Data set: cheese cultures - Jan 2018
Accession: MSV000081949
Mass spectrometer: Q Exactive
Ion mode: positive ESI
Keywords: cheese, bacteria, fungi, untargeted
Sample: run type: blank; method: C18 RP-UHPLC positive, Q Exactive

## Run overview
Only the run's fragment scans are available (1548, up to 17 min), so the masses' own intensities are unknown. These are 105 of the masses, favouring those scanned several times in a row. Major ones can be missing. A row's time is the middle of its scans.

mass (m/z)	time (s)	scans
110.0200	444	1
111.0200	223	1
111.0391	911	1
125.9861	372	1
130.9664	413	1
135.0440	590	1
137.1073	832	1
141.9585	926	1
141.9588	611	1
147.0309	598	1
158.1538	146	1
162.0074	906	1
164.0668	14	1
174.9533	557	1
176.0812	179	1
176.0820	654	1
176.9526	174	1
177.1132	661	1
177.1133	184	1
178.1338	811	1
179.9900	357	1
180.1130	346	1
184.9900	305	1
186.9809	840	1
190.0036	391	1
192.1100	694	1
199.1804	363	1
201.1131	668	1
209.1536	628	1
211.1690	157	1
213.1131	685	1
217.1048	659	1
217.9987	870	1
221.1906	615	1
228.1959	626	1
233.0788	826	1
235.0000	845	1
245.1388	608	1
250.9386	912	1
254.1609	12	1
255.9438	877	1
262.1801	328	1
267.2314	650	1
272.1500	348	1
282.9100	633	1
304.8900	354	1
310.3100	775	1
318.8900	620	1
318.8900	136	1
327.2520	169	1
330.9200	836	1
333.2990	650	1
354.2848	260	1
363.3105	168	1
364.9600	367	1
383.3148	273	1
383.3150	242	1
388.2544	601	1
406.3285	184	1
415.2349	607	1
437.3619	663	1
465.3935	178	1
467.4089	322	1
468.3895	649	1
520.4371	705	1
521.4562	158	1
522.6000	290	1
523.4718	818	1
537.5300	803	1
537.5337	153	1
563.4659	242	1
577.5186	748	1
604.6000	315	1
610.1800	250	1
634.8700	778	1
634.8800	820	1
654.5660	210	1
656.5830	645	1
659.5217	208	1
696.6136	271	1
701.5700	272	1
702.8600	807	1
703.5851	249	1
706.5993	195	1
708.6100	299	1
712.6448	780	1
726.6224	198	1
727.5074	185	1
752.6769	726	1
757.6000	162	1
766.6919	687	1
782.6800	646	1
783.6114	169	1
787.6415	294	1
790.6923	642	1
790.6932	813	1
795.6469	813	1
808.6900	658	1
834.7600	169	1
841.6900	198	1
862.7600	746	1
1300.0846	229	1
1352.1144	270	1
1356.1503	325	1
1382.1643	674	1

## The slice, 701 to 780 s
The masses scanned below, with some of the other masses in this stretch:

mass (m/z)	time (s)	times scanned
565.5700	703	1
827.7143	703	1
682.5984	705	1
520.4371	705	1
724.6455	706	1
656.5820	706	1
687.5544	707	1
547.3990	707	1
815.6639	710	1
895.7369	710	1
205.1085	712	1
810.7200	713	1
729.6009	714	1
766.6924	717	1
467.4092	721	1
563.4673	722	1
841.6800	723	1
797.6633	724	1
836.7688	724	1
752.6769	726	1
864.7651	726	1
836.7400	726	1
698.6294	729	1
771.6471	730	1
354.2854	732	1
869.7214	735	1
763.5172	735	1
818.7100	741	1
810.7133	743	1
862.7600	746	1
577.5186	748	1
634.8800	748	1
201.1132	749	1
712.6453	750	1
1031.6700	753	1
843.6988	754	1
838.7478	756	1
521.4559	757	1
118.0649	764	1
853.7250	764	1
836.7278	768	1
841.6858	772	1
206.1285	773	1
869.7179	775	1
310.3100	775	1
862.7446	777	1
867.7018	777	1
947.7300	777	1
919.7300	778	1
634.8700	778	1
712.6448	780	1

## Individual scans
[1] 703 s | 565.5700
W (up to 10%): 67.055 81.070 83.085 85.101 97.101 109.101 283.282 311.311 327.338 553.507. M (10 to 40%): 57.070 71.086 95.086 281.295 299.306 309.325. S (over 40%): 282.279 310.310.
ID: [M+H]+ of C36H72N2O2; a weak lead is N-[2-(hexadecanoylamino)ethyl]octadecanamide, CCCCCCCCCCCCCCCCCC(=O)NCCNC(=O)CCCCCCCCCCCCCCC or something close to it.
Peak assignments: 327.338: C20H43N2O+ | 310.310: C20H40NO+ | 309.325: C20H41N2+ | 299.306: C18H39N2O+ | 282.279: C18H36NO+ | 281.295: C18H37N2+ | 109.101: C8H13+ | 97.101: C7H13+ | 95.086: C7H11+ | 85.101: C6H13+ | 83.085: C6H11+ | 81.070: C6H9+ | 71.086: C5H11+ | 67.055: C5H7+ | 57.070: C4H9+
Candidates for C36H72N2O2 [M+H]+, with the chance of each: 0.41 N-[2-(hexadecanoylamino)ethyl]octadecanamide, CCCCCCCCCCCCCCCCCC(=O)NCCNC(=O)CCCCCCCCCCCCCCC | 0.59 none of these

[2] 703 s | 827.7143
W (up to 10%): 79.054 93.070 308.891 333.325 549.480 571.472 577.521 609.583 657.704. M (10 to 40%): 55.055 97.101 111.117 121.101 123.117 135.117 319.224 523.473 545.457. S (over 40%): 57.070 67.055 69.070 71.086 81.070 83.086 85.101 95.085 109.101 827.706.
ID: Ion C51H96NaO6+, likely [M+Na]+ of C51H96O6; structure open.
Peak assignments: 827.706: precursor | 609.583: C39H77O4+ | 577.521: C37H69O4+ | 571.472: C35H64NaO4+ | 319.224: C18H32NaO3+ | 135.117: C10H15+ | 123.117: C9H15+ | 121.101: C9H13+ | 111.117: C8H15+ | 109.101: C8H13+ | 97.101: C7H13+ | 95.085: C7H11+ | 93.070: C7H9+ | 85.101: C6H13+ | 83.086: C6H11+ | 81.070: C6H9+ | 79.054: C6H7+ | 71.086: C5H11+ | 69.070: C5H9+ | 67.055: C5H7+ | 57.070: C4H9+ | 55.055: C4H7+

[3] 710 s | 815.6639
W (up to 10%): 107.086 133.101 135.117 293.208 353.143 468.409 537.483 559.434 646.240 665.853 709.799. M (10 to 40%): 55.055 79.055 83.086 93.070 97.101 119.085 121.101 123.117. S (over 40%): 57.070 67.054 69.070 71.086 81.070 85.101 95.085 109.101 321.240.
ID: Low-mass fragments fit 135.117 C10H15+, 133.101 C10H13+, 123.117 C9H15+, 121.101 C9H13+, 119.085 C9H11+, 109.101 C8H13+, 107.086 C8H11+, 97.101 C7H13+, 95.085 C7H11+, 93.070 C7H9+, 85.101 C6H13+, 83.086 C6H11+, 81.070 C6H9+, 79.055 C6H7+, 71.086 C5H11+, 69.070 C5H9+, 67.054 C5H7+, 57.070 C4H9+, 55.055 C4H7+. No confident formula. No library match.

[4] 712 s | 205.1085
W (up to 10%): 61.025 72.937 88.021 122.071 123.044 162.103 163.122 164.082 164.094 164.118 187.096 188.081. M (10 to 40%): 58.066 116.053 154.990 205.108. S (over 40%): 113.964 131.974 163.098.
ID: Losses from the precursor: C2H2O to 163.098. Low-mass fragments fit 58.066 C3H8N+. No confident formula. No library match.

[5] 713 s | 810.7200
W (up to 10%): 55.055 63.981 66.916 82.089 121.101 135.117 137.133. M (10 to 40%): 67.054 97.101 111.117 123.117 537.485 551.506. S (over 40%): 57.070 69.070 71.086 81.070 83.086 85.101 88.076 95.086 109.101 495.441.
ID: Best ion formula, uncertain: C49H96NO7+.
Peak assignments: 551.506: C35H67O4+ | 537.485: C34H65O4+ | 495.441: C31H59O4+ | 137.133: C10H17+ | 135.117: C10H15+ | 123.117: C9H15+ | 121.101: C9H13+ | 111.117: C8H15+ | 109.101: C8H13+ | 97.101: C7H13+ | 95.086: C7H11+ | 85.101: C6H13+ | 83.086: C6H11+ | 81.070: C6H9+ | 71.086: C5H11+ | 69.070: C5H9+ | 67.054: C5H7+ | 57.070: C4H9+ | 55.055: C4H7+

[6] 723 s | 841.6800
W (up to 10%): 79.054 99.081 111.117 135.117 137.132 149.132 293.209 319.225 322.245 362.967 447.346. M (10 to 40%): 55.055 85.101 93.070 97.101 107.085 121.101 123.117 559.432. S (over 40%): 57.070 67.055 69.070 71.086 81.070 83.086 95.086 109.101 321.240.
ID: Low-mass fragments fit 149.132 C11H17+, 135.117 C10H15+, 123.117 C9H15+, 121.101 C9H13+, 111.117 C8H15+, 109.101 C8H13+, 107.085 C8H11+, 99.081 C6H11O+, 97.101 C7H13+, 95.086 C7H11+, 93.070 C7H9+, 85.101 C6H13+, 83.086 C6H11+, 81.070 C6H9+, 79.054 C6H7+, 71.086 C5H11+, 69.070 C5H9+, 67.055 C5H7+, 57.070 C4H9+, 55.055 C4H7+. No confident formula. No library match.

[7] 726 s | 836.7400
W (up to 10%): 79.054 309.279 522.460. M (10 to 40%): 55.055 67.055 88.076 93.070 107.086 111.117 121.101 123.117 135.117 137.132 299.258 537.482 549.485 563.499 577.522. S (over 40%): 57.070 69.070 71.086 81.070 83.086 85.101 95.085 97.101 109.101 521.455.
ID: Best ion formula, uncertain: C51H98NO7+.
Peak assignments: 577.522: C37H69O4+ | 549.485: C35H65O4+ | 521.455: C33H61O4+ | 309.279: C20H37O2+ | 299.258: C18H35O3+ | 137.132: C10H17+ | 135.117: C10H15+ | 123.117: C9H15+ | 121.101: C9H13+ | 111.117: C8H15+ | 109.101: C8H13+ | 107.086: C8H11+ | 97.101: C7H13+ | 95.085: C7H11+ | 93.070: C7H9+ | 85.101: C6H13+ | 83.086: C6H11+ | 81.070: C6H9+ | 79.054: C6H7+ | 71.086: C5H11+ | 69.070: C5H9+ | 67.055: C5H7+ | 57.070: C4H9+ | 55.055: C4H7+

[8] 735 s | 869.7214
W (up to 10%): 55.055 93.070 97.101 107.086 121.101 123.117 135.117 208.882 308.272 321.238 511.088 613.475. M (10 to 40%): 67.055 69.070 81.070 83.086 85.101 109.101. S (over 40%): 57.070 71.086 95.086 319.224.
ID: Best ion formula, uncertain: C53H98NaO7+.
Peak assignments: 321.238: C18H34NaO3+ | 319.224: C18H32NaO3+ | 135.117: C10H15+ | 123.117: C9H15+ | 121.101: C9H13+ | 109.101: C8H13+ | 107.086: C8H11+ | 97.101: C7H13+ | 95.086: C7H11+ | 93.070: C7H9+ | 85.101: C6H13+ | 83.086: C6H11+ | 81.070: C6H9+ | 71.086: C5H11+ | 69.070: C5H9+ | 67.055: C5H7+ | 57.070: C4H9+ | 55.055: C4H7+

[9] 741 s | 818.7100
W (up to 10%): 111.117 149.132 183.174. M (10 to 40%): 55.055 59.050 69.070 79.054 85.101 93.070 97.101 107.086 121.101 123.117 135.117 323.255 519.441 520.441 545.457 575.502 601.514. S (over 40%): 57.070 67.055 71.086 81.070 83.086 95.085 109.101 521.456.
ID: Low-mass fragments fit 149.132 C11H17+, 135.117 C10H15+, 123.117 C9H15+, 121.101 C9H13+, 111.117 C8H15+, 109.101 C8H13+, 107.086 C8H11+, 97.101 C7H13+, 95.085 C7H11+, 93.070 C7H9+, 85.101 C6H13+, 83.086 C6H11+, 81.070 C6H9+, 79.054 C6H7+, 71.086 C5H11+, 69.070 C5H9+, 67.055 C5H7+, 59.050 C3H7O+, 57.070 C4H9+, 55.055 C4H7+. No confident formula. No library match.

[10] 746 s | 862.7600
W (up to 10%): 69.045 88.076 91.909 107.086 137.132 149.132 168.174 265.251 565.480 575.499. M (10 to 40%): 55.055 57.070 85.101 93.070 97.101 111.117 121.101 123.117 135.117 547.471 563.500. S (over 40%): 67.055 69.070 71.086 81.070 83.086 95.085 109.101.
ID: Low-mass fragments fit 168.174 C11H22N+, 149.132 C11H17+, 135.117 C10H15+, 123.117 C9H15+, 121.101 C9H13+, 111.117 C8H15+, 109.101 C8H13+, 107.086 C8H11+, 97.101 C7H13+, 95.085 C7H11+, 93.070 C7H9+, 88.076 C4H10NO+, 85.101 C6H13+, 83.086 C6H11+, 81.070 C6H9+, 71.086 C5H11+, 69.070 C5H9+, 69.045 C3H5N2+, 67.055 C5H7+, 57.070 C4H9+, 55.055 C4H7+. No confident formula. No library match.

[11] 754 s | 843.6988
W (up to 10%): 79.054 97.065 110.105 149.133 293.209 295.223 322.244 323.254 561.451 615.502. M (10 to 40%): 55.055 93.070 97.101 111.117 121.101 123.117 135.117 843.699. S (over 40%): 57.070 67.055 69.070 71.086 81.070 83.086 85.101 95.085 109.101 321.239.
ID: Best ion formula, uncertain: C51H96NaO7+.
Peak assignments: 843.699: precursor | 323.254: C18H36NaO3+ | 321.239: C18H34NaO3+ | 295.223: C16H32NaO3+ | 293.209: C16H30NaO3+ | 149.133: C11H17+ | 135.117: C10H15+ | 123.117: C9H15+ | 121.101: C9H13+ | 111.117: C8H15+ | 109.101: C8H13+ | 97.101: C7H13+ | 97.065: C6H9O+ | 95.085: C7H11+ | 93.070: C7H9+ | 85.101: C6H13+ | 83.086: C6H11+ | 81.070: C6H9+ | 79.054: C6H7+ | 71.086: C5H11+ | 69.070: C5H9+ | 67.055: C5H7+ | 57.070: C4H9+ | 55.055: C4H7+

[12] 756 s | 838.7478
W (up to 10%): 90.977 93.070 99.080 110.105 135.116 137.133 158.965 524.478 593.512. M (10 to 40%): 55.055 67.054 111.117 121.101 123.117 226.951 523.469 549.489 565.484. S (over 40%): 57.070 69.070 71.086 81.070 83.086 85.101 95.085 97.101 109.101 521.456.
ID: Ion C51H100NO7+, likely [M+NH4]+ of C51H96O7; structure open.
Peak assignments: 593.512: C37H69O5+ | 565.484: C35H65O5+ | 549.489: C35H65O4+ | 523.469: C33H63O4+ | 521.456: C33H61O4+ | 137.133: C10H17+ | 135.116: C10H15+ | 123.117: C9H15+ | 121.101: C9H13+ | 111.117: C8H15+ | 109.101: C8H13+ | 99.080: C6H11O+ | 97.101: C7H13+ | 95.085: C7H11+ | 93.070: C7H9+ | 85.101: C6H13+ | 83.086: C6H11+ | 81.070: C6H9+ | 71.086: C5H11+ | 69.070: C5H9+ | 67.054: C5H7+ | 57.070: C4H9+ | 55.055: C4H7+

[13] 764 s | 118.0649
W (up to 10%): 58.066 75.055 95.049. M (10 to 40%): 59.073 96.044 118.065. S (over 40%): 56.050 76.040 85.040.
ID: Best ion formula, uncertain: C8H8N+.

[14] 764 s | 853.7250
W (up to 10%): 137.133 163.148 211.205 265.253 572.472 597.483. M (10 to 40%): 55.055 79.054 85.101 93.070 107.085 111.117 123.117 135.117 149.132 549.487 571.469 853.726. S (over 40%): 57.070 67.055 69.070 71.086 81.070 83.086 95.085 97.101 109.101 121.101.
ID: Ion C53H98NaO6+, likely [M+Na]+ of C53H98O6; structure open.
Peak assignments: 853.726: precursor | 597.483: C37H66NaO4+ | 265.253: C18H33O+ | 211.205: C14H27O+ | 163.148: C12H19+ | 149.132: C11H17+ | 137.133: C10H17+ | 135.117: C10H15+ | 123.117: C9H15+ | 121.101: C9H13+ | 111.117: C8H15+ | 109.101: C8H13+ | 107.085: C8H11+ | 97.101: C7H13+ | 95.085: C7H11+ | 93.070: C7H9+ | 85.101: C6H13+ | 83.086: C6H11+ | 81.070: C6H9+ | 79.054: C6H7+ | 71.086: C5H11+ | 69.070: C5H9+ | 67.055: C5H7+ | 57.070: C4H9+ | 55.055: C4H7+

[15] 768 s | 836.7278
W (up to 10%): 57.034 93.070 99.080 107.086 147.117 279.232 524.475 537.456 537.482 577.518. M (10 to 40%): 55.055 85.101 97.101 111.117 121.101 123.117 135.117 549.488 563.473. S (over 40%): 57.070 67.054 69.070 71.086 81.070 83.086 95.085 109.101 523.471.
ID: Composition C51H98NO7+; not identified further.
Peak assignments: 577.518: C37H69O4+ | 549.488: C35H65O4+ | 523.471: C33H63O4+ | 279.232: C18H31O2+ | 147.117: C11H15+ | 135.117: C10H15+ | 123.117: C9H15+ | 121.101: C9H13+ | 111.117: C8H15+ | 109.101: C8H13+ | 107.086: C8H11+ | 99.080: C6H11O+ | 97.101: C7H13+ | 95.085: C7H11+ | 93.070: C7H9+ | 85.101: C6H13+ | 83.086: C6H11+ | 81.070: C6H9+ | 71.086: C5H11+ | 69.070: C5H9+ | 67.054: C5H7+ | 57.070: C4H9+ | 57.034: C3H5O+ | 55.055: C4H7+

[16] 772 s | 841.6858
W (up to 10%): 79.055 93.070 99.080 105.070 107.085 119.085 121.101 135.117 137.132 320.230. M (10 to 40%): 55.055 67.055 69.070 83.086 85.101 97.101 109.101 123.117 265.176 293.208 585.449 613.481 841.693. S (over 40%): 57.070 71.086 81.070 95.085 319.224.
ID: Best ion formula, uncertain: C51H94NaO7+.
Peak assignments: 841.693: precursor | 613.481: C37H66NaO5+ | 585.449: C35H62NaO5+ | 319.224: C18H32NaO3+ | 293.208: C16H30NaO3+ | 265.176: C14H26NaO3+ | 135.117: C10H15+ | 123.117: C9H15+ | 121.101: C9H13+ | 109.101: C8H13+ | 105.070: C8H9+ | 99.080: C6H11O+ | 97.101: C7H13+ | 95.085: C7H11+ | 93.070: C7H9+ | 85.101: C6H13+ | 83.086: C6H11+ | 81.070: C6H9+ | 79.055: C6H7+ | 71.086: C5H11+ | 69.070: C5H9+ | 67.055: C5H7+ | 57.070: C4H9+ | 55.055: C4H7+

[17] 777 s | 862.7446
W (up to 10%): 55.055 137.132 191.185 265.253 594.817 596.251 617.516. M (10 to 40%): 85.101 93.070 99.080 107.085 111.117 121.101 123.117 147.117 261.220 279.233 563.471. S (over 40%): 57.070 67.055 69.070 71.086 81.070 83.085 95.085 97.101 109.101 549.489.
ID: Best ion formula, uncertain: C53H100NO7+.
Peak assignments: 617.516: C39H69O5+ | 549.489: C35H65O4+ | 279.233: C18H31O2+ | 265.253: C18H33O+ | 261.220: C18H29O+ | 147.117: C11H15+ | 137.132: C10H17+ | 123.117: C9H15+ | 121.101: C9H13+ | 111.117: C8H15+ | 109.101: C8H13+ | 107.085: C8H11+ | 99.080: C6H11O+ | 97.101: C7H13+ | 95.085: C7H11+ | 93.070: C7H9+ | 85.101: C6H13+ | 83.085: C6H11+ | 81.070: C6H9+ | 71.086: C5H11+ | 69.070: C5H9+ | 67.055: C5H7+ | 57.070: C4H9+ | 55.055: C4H7+

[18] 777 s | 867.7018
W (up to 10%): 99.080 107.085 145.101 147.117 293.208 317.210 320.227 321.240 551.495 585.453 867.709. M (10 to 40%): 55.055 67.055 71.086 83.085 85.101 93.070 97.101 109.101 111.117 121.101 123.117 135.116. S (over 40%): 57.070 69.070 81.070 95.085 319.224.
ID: Ion C53H96NaO7+, likely [M+Na]+ of C53H96O7; structure open. This scan alone may not settle the call.
Peak assignments: 867.709: precursor | 321.240: C18H34NaO3+ | 319.224: C18H32NaO3+ | 293.208: C16H30NaO3+ | 147.117: C11H15+ | 145.101: C11H13+ | 135.116: C10H15+ | 123.117: C9H15+ | 121.101: C9H13+ | 111.117: C8H15+ | 109.101: C8H13+ | 107.085: C8H11+ | 99.080: C6H11O+ | 97.101: C7H13+ | 95.085: C7H11+ | 93.070: C7H9+ | 85.101: C6H13+ | 83.085: C6H11+ | 81.070: C6H9+ | 71.086: C5H11+ | 69.070: C5H9+ | 67.055: C5H7+ | 57.070: C4H9+ | 55.055: C4H7+

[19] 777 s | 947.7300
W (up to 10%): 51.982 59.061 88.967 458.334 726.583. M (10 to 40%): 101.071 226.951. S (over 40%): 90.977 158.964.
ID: Low-mass fragments fit 101.071 C4H9N2O+, 59.061 C2H7N2+. No confident formula. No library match.

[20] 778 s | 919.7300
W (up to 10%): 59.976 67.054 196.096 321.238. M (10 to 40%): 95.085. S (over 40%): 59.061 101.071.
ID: Low-mass fragments fit 101.071 C4H9N2O+, 95.085 C7H11+, 67.054 C5H7+, 59.061 C2H7N2+. No confident formula. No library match.

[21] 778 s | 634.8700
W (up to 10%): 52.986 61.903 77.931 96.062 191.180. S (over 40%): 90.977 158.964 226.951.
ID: Likely inorganic or metal-containing ion.

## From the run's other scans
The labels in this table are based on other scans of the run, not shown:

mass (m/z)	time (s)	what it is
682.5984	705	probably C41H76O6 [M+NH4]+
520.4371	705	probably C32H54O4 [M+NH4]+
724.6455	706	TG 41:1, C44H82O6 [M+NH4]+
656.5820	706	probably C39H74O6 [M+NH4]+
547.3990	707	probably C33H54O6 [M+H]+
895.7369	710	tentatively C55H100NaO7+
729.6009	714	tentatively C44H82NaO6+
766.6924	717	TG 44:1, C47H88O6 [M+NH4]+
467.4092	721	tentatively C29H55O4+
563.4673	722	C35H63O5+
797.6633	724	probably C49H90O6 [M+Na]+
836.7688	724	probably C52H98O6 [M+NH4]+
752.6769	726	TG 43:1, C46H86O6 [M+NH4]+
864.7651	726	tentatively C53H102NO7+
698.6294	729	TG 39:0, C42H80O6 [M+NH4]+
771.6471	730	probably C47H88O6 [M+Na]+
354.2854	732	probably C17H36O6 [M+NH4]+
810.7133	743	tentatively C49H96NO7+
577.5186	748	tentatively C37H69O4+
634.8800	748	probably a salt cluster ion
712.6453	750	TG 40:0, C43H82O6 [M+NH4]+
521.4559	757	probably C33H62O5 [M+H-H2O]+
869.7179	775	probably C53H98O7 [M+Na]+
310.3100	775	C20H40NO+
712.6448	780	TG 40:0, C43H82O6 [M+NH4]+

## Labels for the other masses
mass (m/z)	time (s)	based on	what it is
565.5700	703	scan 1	tentatively N-[2-(hexadecanoylamino)ethyl]octadecanamide or an isomer, C36H72N2O2 [M+H]+, usually a lab contaminant
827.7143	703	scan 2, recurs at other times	probably C51H96O6 [M+Na]+ (perhaps background, or a peak's tail)
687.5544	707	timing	probably [M+Na]+ of the molecule that gives 682.5984 (C41H76O6)
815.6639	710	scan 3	no label
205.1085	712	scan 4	no label
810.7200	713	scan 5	tentatively C49H96NO7+
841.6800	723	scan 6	no label
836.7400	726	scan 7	tentatively C51H98NO7+
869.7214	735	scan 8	tentatively C53H98NaO7+
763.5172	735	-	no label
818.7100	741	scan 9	no label
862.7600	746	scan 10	no label
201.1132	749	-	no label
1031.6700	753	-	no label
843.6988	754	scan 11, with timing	probably [M+Na]+ of the molecule that gives 838.7478 (C51H96O7)
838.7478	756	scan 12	probably C51H96O7 [M+NH4]+
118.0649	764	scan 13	tentatively C8H8N+
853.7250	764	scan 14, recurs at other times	probably C53H98O6 [M+Na]+ (perhaps background, or a peak's tail)
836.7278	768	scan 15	C51H98NO7+
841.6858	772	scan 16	tentatively C51H94NaO7+
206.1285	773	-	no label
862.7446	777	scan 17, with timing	probably [M+NH4]+ of the molecule that gives 867.7018 (C53H96O7)
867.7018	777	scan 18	probably C53H96O7 [M+Na]+
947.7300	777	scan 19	no label
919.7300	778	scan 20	no label
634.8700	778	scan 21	probably an inorganic or metal-containing ion

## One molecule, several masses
- At 705 s, 2 masses probably come from one molecule, C41H76O6: 682.5984 [M+NH4]+ and 687.5544 [M+Na]+.
- At 756 s, 2 masses probably come from one molecule, C51H96O7: 838.7478 [M+NH4]+ and 843.6988 [M+Na]+.
- At 777 s, 2 masses probably come from one molecule, C53H96O7: 867.7018 [M+Na]+ and 862.7446 [M+NH4]+.